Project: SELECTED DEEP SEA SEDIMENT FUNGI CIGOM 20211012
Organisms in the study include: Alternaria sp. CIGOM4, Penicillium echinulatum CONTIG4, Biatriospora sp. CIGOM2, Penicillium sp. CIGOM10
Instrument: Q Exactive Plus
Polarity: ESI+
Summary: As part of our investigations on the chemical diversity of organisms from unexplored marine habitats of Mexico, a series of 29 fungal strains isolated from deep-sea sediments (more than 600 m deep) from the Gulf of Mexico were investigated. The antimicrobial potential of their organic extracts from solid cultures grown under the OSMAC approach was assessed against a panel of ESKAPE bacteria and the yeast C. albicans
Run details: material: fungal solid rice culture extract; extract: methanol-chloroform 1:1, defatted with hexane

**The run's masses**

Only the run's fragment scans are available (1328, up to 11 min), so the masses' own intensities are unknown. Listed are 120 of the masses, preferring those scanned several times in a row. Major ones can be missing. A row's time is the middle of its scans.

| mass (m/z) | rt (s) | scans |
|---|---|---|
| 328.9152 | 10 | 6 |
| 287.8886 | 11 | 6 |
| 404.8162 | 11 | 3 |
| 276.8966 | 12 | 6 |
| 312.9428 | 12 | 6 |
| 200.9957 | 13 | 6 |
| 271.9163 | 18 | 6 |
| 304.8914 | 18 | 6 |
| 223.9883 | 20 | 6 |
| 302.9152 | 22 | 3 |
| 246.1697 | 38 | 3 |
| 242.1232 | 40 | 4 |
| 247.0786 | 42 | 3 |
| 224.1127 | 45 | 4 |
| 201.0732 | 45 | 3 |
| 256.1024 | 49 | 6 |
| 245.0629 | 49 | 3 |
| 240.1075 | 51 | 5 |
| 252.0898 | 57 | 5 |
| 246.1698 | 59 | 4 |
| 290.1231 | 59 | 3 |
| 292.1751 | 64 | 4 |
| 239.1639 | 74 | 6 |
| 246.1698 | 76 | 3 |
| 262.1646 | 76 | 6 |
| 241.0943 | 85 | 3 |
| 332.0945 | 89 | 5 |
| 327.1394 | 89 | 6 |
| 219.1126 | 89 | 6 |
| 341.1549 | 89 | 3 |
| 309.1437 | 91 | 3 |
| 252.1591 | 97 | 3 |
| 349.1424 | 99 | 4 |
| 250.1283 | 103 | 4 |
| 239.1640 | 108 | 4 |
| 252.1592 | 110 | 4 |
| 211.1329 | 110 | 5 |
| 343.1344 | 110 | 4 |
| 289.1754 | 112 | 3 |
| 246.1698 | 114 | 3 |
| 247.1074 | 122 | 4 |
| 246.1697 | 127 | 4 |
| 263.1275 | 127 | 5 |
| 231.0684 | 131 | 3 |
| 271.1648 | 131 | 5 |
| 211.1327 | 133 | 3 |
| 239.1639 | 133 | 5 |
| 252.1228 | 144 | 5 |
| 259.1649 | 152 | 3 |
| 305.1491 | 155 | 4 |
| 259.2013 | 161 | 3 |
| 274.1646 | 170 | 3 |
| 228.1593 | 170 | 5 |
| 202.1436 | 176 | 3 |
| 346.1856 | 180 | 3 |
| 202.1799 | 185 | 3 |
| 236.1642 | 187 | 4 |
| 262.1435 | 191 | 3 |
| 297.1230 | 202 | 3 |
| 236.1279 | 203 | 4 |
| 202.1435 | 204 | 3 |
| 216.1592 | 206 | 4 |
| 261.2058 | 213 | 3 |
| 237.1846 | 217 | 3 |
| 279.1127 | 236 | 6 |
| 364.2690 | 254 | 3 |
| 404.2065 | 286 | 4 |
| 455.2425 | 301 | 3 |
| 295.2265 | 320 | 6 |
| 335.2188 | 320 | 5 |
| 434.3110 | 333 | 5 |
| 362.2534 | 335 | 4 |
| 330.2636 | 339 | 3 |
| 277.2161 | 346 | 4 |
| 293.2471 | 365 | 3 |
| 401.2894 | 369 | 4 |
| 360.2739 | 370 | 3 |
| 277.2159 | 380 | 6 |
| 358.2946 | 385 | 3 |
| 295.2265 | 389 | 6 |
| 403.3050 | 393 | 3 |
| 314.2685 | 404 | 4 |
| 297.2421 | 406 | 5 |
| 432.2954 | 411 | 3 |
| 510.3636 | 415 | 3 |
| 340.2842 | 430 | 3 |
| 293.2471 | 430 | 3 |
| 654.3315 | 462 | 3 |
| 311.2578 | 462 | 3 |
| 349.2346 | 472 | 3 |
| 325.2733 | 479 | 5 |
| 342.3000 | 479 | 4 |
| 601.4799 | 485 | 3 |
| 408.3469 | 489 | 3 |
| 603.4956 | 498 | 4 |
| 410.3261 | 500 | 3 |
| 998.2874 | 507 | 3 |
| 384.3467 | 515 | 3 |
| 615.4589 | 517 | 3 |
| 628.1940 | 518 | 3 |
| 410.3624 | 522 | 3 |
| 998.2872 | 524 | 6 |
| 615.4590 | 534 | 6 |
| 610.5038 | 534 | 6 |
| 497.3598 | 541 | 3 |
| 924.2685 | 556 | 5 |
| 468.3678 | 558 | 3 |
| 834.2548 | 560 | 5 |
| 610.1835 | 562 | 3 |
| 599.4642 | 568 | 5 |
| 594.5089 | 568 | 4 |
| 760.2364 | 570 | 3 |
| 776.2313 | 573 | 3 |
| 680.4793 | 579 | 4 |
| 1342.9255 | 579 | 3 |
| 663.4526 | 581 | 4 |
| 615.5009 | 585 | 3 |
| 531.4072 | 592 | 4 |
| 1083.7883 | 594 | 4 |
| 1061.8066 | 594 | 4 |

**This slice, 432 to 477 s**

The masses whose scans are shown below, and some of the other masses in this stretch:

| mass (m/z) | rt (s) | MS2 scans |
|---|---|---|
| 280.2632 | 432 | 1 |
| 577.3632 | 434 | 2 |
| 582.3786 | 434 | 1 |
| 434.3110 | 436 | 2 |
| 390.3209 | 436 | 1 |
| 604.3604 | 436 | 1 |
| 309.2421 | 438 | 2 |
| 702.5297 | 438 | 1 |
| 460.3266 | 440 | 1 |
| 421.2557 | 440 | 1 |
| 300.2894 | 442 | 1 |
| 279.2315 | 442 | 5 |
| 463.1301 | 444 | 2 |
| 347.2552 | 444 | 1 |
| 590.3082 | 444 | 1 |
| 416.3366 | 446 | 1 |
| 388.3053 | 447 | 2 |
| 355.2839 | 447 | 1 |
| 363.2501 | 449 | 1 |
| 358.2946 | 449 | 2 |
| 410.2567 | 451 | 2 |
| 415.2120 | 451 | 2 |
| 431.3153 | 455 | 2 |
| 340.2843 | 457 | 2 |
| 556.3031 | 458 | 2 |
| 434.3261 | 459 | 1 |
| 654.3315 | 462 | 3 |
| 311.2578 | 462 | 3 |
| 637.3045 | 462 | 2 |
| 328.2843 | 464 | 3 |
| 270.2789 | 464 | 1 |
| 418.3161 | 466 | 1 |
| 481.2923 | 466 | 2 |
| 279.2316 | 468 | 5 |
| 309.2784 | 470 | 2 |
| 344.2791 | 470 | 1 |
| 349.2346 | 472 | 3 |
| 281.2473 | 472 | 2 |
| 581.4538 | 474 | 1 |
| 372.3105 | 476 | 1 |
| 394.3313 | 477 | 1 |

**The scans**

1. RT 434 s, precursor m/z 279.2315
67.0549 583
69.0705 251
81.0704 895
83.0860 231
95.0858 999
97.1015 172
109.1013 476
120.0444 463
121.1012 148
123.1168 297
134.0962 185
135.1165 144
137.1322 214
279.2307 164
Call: Ion formula C18H31O2+; adduct and structure open. Estimated probability 1.00. Likely class: Fatty Acyls.
Assigned peaks: 279.2307 C18H31O2+ (precursor) | 137.1322 C10H17+ | 123.1168 C9H15+ | 109.1013 C8H13+ | 97.1015 C7H13+ | 95.0858 C7H11+ | 83.0860 C6H11+ | 81.0704 C6H9+ | 69.0705 C5H9+ | 67.0549 C5H7+

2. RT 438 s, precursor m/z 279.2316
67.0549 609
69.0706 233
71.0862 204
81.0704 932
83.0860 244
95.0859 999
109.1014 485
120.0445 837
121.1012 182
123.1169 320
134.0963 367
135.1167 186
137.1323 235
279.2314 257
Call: Ion formula C18H31O2+; adduct and structure open. Estimated probability 1.00. Likely class: Fatty Acyls.
Assigned peaks: 279.2314 C18H31O2+ (precursor) | 137.1323 C10H17+ | 123.1169 C9H15+ | 109.1014 C8H13+ | 95.0859 C7H11+ | 83.0860 C6H11+ | 81.0704 C6H9+ | 71.0862 C5H11+ | 69.0706 C5H9+ | 67.0549 C5H7+

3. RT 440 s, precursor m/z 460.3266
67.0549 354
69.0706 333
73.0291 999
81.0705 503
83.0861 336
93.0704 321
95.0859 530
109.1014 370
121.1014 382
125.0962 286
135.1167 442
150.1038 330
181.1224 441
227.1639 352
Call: Best ion formula, uncertain: C24H46NO7+. Estimated probability 0.90.
Assigned peaks: 227.1639 C13H23O3+ | 181.1224 C11H17O2+ | 150.1038 C10H14O+• | 125.0962 C8H13O+ | 109.1014 C8H13+ | 95.0859 C7H11+ | 93.0704 C7H9+ | 83.0861 C6H11+ | 81.0705 C6H9+ | 73.0291 C3H5O2+ | 69.0706 C5H9+ | 67.0549 C5H7+
Possible structures for C24H42O7 [M+NH4]+ (probability): CC(CCOC(=O)CCC(=O)O)CCC1(C)C(C)CCC2(C)C1CC(O)C(O)C2(C)O 0.15 | something else 0.85

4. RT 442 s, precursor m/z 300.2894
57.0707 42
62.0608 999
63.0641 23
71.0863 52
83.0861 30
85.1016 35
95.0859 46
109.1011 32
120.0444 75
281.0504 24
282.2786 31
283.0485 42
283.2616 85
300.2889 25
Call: [M+H]+ of C18H37NO2; probably Palmitoylethanolamide, CCCCCCCCCCCCCCCC(=O)NCCO or a near isomer. Estimated probability 0.87. Likely class: Organonitrogen compounds.
Assigned peaks: 300.2889 C18H38NO2+ (precursor) | 95.0859 C7H11+ | 71.0863 C5H11+ | 62.0608 C2H8NO+ | 57.0707 C4H9+

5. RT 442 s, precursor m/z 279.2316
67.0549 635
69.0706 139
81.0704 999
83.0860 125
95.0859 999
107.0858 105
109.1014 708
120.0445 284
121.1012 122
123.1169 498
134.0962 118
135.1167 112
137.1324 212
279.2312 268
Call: Ion formula C18H31O2+; adduct and structure open. Estimated probability 1.00. Likely class: Fatty Acyls.
Assigned peaks: 279.2312 C18H31O2+ (precursor) | 137.1324 C10H17+ | 123.1169 C9H15+ | 109.1014 C8H13+ | 107.0858 C8H11+ | 95.0859 C7H11+ | 83.0860 C6H11+ | 81.0704 C6H9+ | 69.0706 C5H9+ | 67.0549 C5H7+

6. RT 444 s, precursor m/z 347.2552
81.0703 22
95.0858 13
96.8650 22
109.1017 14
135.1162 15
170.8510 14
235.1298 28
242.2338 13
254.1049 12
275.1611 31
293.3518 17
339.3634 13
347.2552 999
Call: Ion formula C20H36NaO3+; adduct and structure open. This ion alone may not settle the call.

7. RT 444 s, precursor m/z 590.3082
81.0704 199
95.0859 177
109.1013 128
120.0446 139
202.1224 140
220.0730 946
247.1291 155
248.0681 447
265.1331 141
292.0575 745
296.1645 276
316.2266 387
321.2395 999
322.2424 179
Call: By mass alone: 109.1013 C8H13+, 95.0859 C7H11+, 81.0704 C6H9+.

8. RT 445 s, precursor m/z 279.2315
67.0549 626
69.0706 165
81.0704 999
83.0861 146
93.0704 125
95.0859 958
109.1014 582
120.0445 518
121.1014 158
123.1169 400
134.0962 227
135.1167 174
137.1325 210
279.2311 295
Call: Ion formula C18H31O2+; adduct and structure open. Estimated probability 1.00. Likely class: Fatty Acyls.
Assigned peaks: 279.2311 C18H31O2+ (precursor) | 137.1325 C10H17+ | 123.1169 C9H15+ | 109.1014 C8H13+ | 95.0859 C7H11+ | 93.0704 C7H9+ | 83.0861 C6H11+ | 81.0704 C6H9+ | 69.0706 C5H9+ | 67.0549 C5H7+

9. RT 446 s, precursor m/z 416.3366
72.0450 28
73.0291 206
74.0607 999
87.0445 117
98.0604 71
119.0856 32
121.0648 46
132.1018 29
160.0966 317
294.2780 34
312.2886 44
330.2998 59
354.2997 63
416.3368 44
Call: C23H46NO5+; most likely C23H45NO5 as [M+H]+. No structure assigned. Estimated probability 0.75.
Assigned peaks: 416.3368 C23H46NO5+ (precursor) | 330.2998 C19H40NO3+ (loss of C4H6O2) | 160.0966 C7H14NO3+ | 121.0648 C8H9O+ | 98.0604 C5H8NO+ | 87.0445 C4H7O2+ | 74.0607 C3H8NO+ | 73.0291 C3H5O2+

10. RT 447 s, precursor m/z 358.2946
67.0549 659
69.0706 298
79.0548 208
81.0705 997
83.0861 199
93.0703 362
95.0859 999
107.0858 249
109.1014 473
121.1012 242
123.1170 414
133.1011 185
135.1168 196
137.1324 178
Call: Ion formula C20H40NO4+; adduct and structure open. Estimated probability 0.99.
Assigned peaks: 137.1324 C10H17+ | 133.1011 C10H13+ | 123.1170 C9H15+ | 109.1014 C8H13+ | 107.0858 C8H11+ | 95.0859 C7H11+ | 93.0703 C7H9+ | 83.0861 C6H11+ | 81.0705 C6H9+ | 79.0548 C6H7+ | 69.0706 C5H9+ | 67.0549 C5H7+

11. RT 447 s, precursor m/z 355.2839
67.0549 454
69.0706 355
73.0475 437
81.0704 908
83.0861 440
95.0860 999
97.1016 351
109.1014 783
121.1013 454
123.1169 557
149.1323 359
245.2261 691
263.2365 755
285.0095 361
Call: By mass alone: 149.1323 C11H17+, 123.1169 C9H15+, 109.1014 C8H13+, 97.1016 C7H13+, 95.0860 C7H11+, 83.0861 C6H11+, 81.0704 C6H9+.

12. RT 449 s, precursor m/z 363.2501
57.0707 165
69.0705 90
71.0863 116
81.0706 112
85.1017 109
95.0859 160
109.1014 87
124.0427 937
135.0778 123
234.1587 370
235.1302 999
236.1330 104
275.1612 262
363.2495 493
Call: Ion formula C20H36NaO4+; adduct and structure open. This ion alone may not settle the call. Estimated probability 0.96.
Assigned peaks: 363.2495 C20H36NaO4+ (precursor) | 275.1612 C15H24NaO3+ (loss of C5H12O) | 235.1302 C12H20NaO3+ | 135.0778 C7H12NaO+ | 109.1014 C8H13+ | 95.0859 C7H11+ | 85.1017 C6H13+ | 81.0706 C6H9+ | 71.0863 C5H11+ | 69.0705 C5H9+ | 57.0707 C4H9+

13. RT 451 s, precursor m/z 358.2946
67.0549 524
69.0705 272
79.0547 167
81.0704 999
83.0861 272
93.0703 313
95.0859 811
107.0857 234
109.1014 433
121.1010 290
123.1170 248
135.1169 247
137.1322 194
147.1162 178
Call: Ion formula C20H40NO4+; adduct and structure open. Estimated probability 0.99.
Assigned peaks: 147.1162 C11H15+ | 137.1322 C10H17+ | 123.1170 C9H15+ | 109.1014 C8H13+ | 107.0857 C8H11+ | 95.0859 C7H11+ | 93.0703 C7H9+ | 83.0861 C6H11+ | 81.0704 C6H9+ | 79.0547 C6H7+ | 69.0705 C5H9+ | 67.0549 C5H7+

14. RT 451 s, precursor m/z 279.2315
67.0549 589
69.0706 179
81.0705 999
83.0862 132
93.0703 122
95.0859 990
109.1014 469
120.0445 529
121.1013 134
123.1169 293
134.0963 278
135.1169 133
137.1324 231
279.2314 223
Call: Ion formula C18H31O2+; adduct and structure open. Estimated probability 1.00. Likely class: Fatty Acyls.
Assigned peaks: 279.2314 C18H31O2+ (precursor) | 137.1324 C10H17+ | 123.1169 C9H15+ | 109.1014 C8H13+ | 95.0859 C7H11+ | 93.0703 C7H9+ | 83.0862 C6H11+ | 81.0705 C6H9+ | 69.0706 C5H9+ | 67.0549 C5H7+

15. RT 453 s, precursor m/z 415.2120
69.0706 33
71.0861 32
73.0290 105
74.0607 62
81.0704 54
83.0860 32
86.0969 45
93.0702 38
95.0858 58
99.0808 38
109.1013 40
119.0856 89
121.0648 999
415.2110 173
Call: Ranked ion formulas (unconfirmed): C25H27N4O2+, score 0.15; C24H31O6+, score 0.10. By mass alone: 121.0648 C8H9O+, 119.0856 C9H11+, 95.0858 C7H11+, 81.0704 C6H9+.

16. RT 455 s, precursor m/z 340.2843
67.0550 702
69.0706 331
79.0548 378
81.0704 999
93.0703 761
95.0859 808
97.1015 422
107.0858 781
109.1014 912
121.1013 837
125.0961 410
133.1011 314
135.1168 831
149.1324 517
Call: C20H38NO3+; most likely C20H34O3 as [M+NH4]+. No structure assigned. Estimated probability 0.94.
Assigned peaks: 149.1324 C11H17+ | 133.1011 C10H13+ | 125.0961 C8H13O+ | 109.1014 C8H13+ | 107.0858 C8H11+ | 97.1015 C7H13+ | 95.0859 C7H11+ | 93.0703 C7H9+ | 81.0704 C6H9+ | 79.0548 C6H7+ | 69.0706 C5H9+ | 67.0550 C5H7+

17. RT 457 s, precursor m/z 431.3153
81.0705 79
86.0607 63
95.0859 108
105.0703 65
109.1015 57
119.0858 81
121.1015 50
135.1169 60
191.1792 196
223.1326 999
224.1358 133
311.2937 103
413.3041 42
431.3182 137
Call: Best ion formula, uncertain: C27H43O4+. Estimated probability 0.89.
Assigned peaks: 431.3182 C27H43O4+ (precursor) | 223.1326 C13H19O3+ | 191.1792 C14H23+ | 119.0858 C9H11+ | 109.1015 C8H13+ | 105.0703 C8H9+ | 95.0859 C7H11+ | 81.0705 C6H9+

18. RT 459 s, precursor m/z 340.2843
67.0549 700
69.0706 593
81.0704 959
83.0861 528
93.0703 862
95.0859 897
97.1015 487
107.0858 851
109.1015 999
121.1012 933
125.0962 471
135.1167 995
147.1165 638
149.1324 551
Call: Ion formula C20H38NO3+; adduct and structure open. Estimated probability 1.00.
Assigned peaks: 149.1324 C11H17+ | 147.1165 C11H15+ | 125.0962 C8H13O+ | 109.1015 C8H13+ | 107.0858 C8H11+ | 97.1015 C7H13+ | 95.0859 C7H11+ | 93.0703 C7H9+ | 83.0861 C6H11+ | 81.0704 C6H9+ | 69.0706 C5H9+ | 67.0549 C5H7+

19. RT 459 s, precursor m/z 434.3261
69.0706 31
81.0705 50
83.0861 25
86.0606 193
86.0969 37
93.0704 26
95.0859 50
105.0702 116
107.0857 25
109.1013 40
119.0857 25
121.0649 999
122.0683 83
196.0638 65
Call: C26H44NO4+; most likely C26H43NO4 as [M+H]+. No structure assigned. Estimated probability 0.82.
Assigned peaks: 121.0649 C8H9O+ | 109.1013 C8H13+ | 105.0702 C8H9+ | 95.0859 C7H11+ | 86.0606 C4H8NO+ | 81.0705 C6H9+

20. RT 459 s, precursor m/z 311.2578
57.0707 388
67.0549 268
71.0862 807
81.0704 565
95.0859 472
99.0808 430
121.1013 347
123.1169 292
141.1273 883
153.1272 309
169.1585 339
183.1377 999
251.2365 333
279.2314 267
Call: C19H35O3+; most likely C19H34O3 as [M+H]+. No structure assigned. Estimated probability 0.78.
Assigned peaks: 279.2314 C18H31O2+ (loss of CH4O) | 251.2365 C17H31O+ (loss of C2H4O2) | 183.1377 C11H19O2+ | 169.1585 C11H21O+ | 153.1272 C10H17O+ | 141.1273 C9H17O+ | 123.1169 C9H15+ | 99.0808 C6H11O+ | 95.0859 C7H11+ | 81.0704 C6H9+ | 71.0862 C5H11+ | 67.0549 C5H7+ | 57.0707 C4H9+

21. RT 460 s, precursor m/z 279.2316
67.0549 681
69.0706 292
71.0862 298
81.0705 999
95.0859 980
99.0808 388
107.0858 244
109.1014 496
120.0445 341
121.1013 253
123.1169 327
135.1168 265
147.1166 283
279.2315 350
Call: Ion formula C18H31O2+; adduct and structure open. Estimated probability 1.00. Likely class: Fatty Acyls.
Assigned peaks: 279.2315 C18H31O2+ (precursor) | 147.1166 C11H15+ | 123.1169 C9H15+ | 109.1014 C8H13+ | 107.0858 C8H11+ | 99.0808 C6H11O+ | 95.0859 C7H11+ | 81.0705 C6H9+ | 71.0862 C5H11+ | 69.0706 C5H9+ | 67.0549 C5H7+

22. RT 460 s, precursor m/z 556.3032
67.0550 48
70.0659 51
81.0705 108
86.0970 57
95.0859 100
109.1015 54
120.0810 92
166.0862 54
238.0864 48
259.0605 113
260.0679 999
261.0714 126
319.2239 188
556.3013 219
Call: By mass alone: 120.0810 C8H10N+, 109.1015 C8H13+, 95.0859 C7H11+.

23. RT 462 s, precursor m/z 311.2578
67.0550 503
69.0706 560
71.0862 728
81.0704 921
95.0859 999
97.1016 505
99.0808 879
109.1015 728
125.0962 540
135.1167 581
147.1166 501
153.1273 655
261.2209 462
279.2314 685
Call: Ion formula C19H35O3+; adduct and structure open. Estimated probability 1.00. Likely class: Fatty Acyls.
Assigned peaks: 279.2314 C18H31O2+ (loss of CH4O) | 261.2209 C18H29O+ | 153.1273 C10H17O+ | 147.1166 C11H15+ | 125.0962 C8H13O+ | 109.1015 C8H13+ | 99.0808 C6H11O+ | 97.1016 C7H13+ | 95.0859 C7H11+ | 81.0704 C6H9+ | 71.0862 C5H11+ | 69.0706 C5H9+ | 67.0550 C5H7+

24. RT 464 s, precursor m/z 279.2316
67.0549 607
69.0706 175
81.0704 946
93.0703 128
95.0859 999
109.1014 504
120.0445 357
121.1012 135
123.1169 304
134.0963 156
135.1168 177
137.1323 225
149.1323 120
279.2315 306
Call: Ion formula C18H31O2+; adduct and structure open. Estimated probability 1.00. Likely class: Fatty Acyls.
Assigned peaks: 279.2315 C18H31O2+ (precursor) | 149.1323 C11H17+ | 137.1323 C10H17+ | 123.1169 C9H15+ | 109.1014 C8H13+ | 95.0859 C7H11+ | 93.0703 C7H9+ | 81.0704 C6H9+ | 69.0706 C5H9+ | 67.0549 C5H7+

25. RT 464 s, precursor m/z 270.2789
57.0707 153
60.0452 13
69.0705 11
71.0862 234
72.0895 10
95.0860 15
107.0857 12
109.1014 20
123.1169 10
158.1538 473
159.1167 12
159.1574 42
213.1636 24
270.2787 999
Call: C17H36NO+; most likely C17H35NO as [M+H]+. No structure assigned. Estimated probability 0.94.
Assigned peaks: 270.2787 C17H36NO+ (precursor) | 158.1538 C9H20NO+ | 109.1014 C8H13+ | 71.0862 C5H11+ | 57.0707 C4H9+
Possible structures for C17H35NO [M+H]+ (probability): N,N-bis(2-ethylhexyl)formamide, CCCCC(CC)CN(C=O)CC(CC)CCCC 0.28 | N,N-dioctylformamide, CCCCCCCCN(C=O)CCCCCCCC 0.06 | N-octylnonanamide, CCCCCCCCNC(=O)CCCCCCCC 0.04 | something else 0.62

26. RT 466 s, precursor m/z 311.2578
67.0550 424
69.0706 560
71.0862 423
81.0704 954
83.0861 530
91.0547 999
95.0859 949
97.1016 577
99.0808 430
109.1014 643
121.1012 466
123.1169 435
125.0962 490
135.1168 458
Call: Ion formula C19H35O3+; adduct and structure open. Estimated probability 1.00.
Assigned peaks: 125.0962 C8H13O+ | 123.1169 C9H15+ | 109.1014 C8H13+ | 99.0808 C6H11O+ | 97.1016 C7H13+ | 95.0859 C7H11+ | 91.0547 C7H7+ | 83.0861 C6H11+ | 81.0704 C6H9+ | 71.0862 C5H11+ | 69.0706 C5H9+ | 67.0550 C5H7+

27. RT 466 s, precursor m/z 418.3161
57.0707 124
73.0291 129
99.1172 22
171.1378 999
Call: Best ion formula, uncertain: C22H44NO6+. Estimated probability 0.73.
Assigned peaks: 171.1378 C10H19O2+ | 73.0291 C3H5O2+ | 57.0707 C4H9+

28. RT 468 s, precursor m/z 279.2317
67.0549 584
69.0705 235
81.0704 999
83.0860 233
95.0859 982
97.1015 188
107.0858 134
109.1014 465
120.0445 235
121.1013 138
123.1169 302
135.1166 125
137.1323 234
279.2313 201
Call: Ion formula C18H31O2+; adduct and structure open. Estimated probability 1.00. Likely class: Fatty Acyls.
Assigned peaks: 279.2313 C18H31O2+ (precursor) | 137.1323 C10H17+ | 123.1169 C9H15+ | 109.1014 C8H13+ | 107.0858 C8H11+ | 97.1015 C7H13+ | 95.0859 C7H11+ | 83.0860 C6H11+ | 81.0704 C6H9+ | 69.0705 C5H9+ | 67.0549 C5H7+

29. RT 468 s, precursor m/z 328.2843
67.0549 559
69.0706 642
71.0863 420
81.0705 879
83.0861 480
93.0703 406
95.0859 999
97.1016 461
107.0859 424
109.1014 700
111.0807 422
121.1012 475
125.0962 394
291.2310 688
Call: Elutes with scan 20, and the two masses fit one molecule, C19H34O3, as [M+H]+ there and [M+NH4]+ here. The ion is then C19H38NO3+.
Assigned peaks: 125.0962 C8H13O+ | 111.0807 C7H11O+ | 109.1014 C8H13+ | 107.0859 C8H11+ | 97.1016 C7H13+ | 95.0859 C7H11+ | 93.0703 C7H9+ | 83.0861 C6H11+ | 81.0705 C6H9+ | 71.0863 C5H11+ | 69.0706 C5H9+ | 67.0549 C5H7+

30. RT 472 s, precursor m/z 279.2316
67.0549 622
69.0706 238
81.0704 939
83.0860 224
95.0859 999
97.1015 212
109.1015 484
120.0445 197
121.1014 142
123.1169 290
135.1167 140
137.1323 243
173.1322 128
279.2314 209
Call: Ion formula C18H31O2+; adduct and structure open. Estimated probability 1.00. Likely class: Fatty Acyls.
Assigned peaks: 279.2314 C18H31O2+ (precursor) | 137.1323 C10H17+ | 123.1169 C9H15+ | 109.1015 C8H13+ | 97.1015 C7H13+ | 95.0859 C7H11+ | 83.0860 C6H11+ | 81.0704 C6H9+ | 69.0706 C5H9+ | 67.0549 C5H7+

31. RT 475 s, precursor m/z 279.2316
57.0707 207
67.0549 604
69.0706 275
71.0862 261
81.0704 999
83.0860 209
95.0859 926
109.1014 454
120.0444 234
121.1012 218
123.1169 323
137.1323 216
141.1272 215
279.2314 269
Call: Ion formula C18H31O2+; adduct and structure open. Estimated probability 1.00. Likely class: Fatty Acyls.
Assigned peaks: 279.2314 C18H31O2+ (precursor) | 141.1272 C9H17O+ | 137.1323 C10H17+ | 123.1169 C9H15+ | 109.1014 C8H13+ | 95.0859 C7H11+ | 83.0860 C6H11+ | 81.0704 C6H9+ | 71.0862 C5H11+ | 69.0706 C5H9+ | 67.0549 C5H7+ | 57.0707 C4H9+

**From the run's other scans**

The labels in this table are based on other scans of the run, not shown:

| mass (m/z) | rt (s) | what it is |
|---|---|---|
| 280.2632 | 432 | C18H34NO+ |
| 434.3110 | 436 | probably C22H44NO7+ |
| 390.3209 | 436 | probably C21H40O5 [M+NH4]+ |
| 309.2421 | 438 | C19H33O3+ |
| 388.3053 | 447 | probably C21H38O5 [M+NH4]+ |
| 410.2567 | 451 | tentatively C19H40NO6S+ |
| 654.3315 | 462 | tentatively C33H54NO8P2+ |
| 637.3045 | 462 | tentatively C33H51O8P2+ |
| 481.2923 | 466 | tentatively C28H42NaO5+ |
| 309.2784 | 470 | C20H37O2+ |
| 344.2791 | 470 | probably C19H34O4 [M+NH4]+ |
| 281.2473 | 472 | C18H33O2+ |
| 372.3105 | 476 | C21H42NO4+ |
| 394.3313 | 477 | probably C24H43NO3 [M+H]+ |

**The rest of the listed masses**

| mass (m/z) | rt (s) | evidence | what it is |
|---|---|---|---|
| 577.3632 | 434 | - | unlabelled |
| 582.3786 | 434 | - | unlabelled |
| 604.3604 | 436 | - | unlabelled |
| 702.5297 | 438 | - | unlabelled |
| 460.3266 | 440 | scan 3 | tentatively C24H46NO7+ |
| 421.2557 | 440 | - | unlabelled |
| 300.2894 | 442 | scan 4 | likely Palmitoylethanolamide or an isomer, C18H37NO2 [M+H]+ |
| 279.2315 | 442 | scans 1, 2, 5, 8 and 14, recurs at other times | C18H31O2+ (perhaps background, or a peak's tail) |
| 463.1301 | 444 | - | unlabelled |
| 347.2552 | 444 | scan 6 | probably C20H36NaO3+ |
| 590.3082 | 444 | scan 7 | unlabelled |
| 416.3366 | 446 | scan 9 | probably C23H45NO5 [M+H]+ |
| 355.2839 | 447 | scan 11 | unlabelled |
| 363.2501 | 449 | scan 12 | probably C20H36NaO4+ |
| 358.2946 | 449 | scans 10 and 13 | C20H40NO4+ |
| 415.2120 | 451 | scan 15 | unlabelled |
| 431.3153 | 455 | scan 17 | tentatively C27H43O4+ |
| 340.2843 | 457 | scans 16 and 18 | probably C20H34O3 [M+NH4]+ |
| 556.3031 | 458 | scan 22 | unlabelled |
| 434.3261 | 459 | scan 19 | probably C26H43NO4 [M+H]+ |
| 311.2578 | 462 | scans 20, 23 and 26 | probably C19H34O3 [M+H]+ |
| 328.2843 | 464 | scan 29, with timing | probably [M+NH4]+ of the molecule that gives 311.2578 (C19H34O3) |
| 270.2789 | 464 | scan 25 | probably C17H35NO [M+H]+ |
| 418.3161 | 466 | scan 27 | tentatively C22H44NO6+ |
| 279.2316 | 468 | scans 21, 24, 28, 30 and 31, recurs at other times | C18H31O2+ (perhaps background, or a peak's tail) |
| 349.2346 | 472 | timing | probably [M+Na]+ of the molecule that gives 344.2791 (C19H34O4) |
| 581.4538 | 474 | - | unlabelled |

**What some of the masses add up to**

- At 462 s, 2 masses probably come from one molecule, C19H34O3: 311.2578 [M+H]+ and 328.2843 [M+NH4]+.
- At 470 s, 2 masses probably come from one molecule, C19H34O4: 344.2791 [M+NH4]+ and 349.2346 [M+Na]+.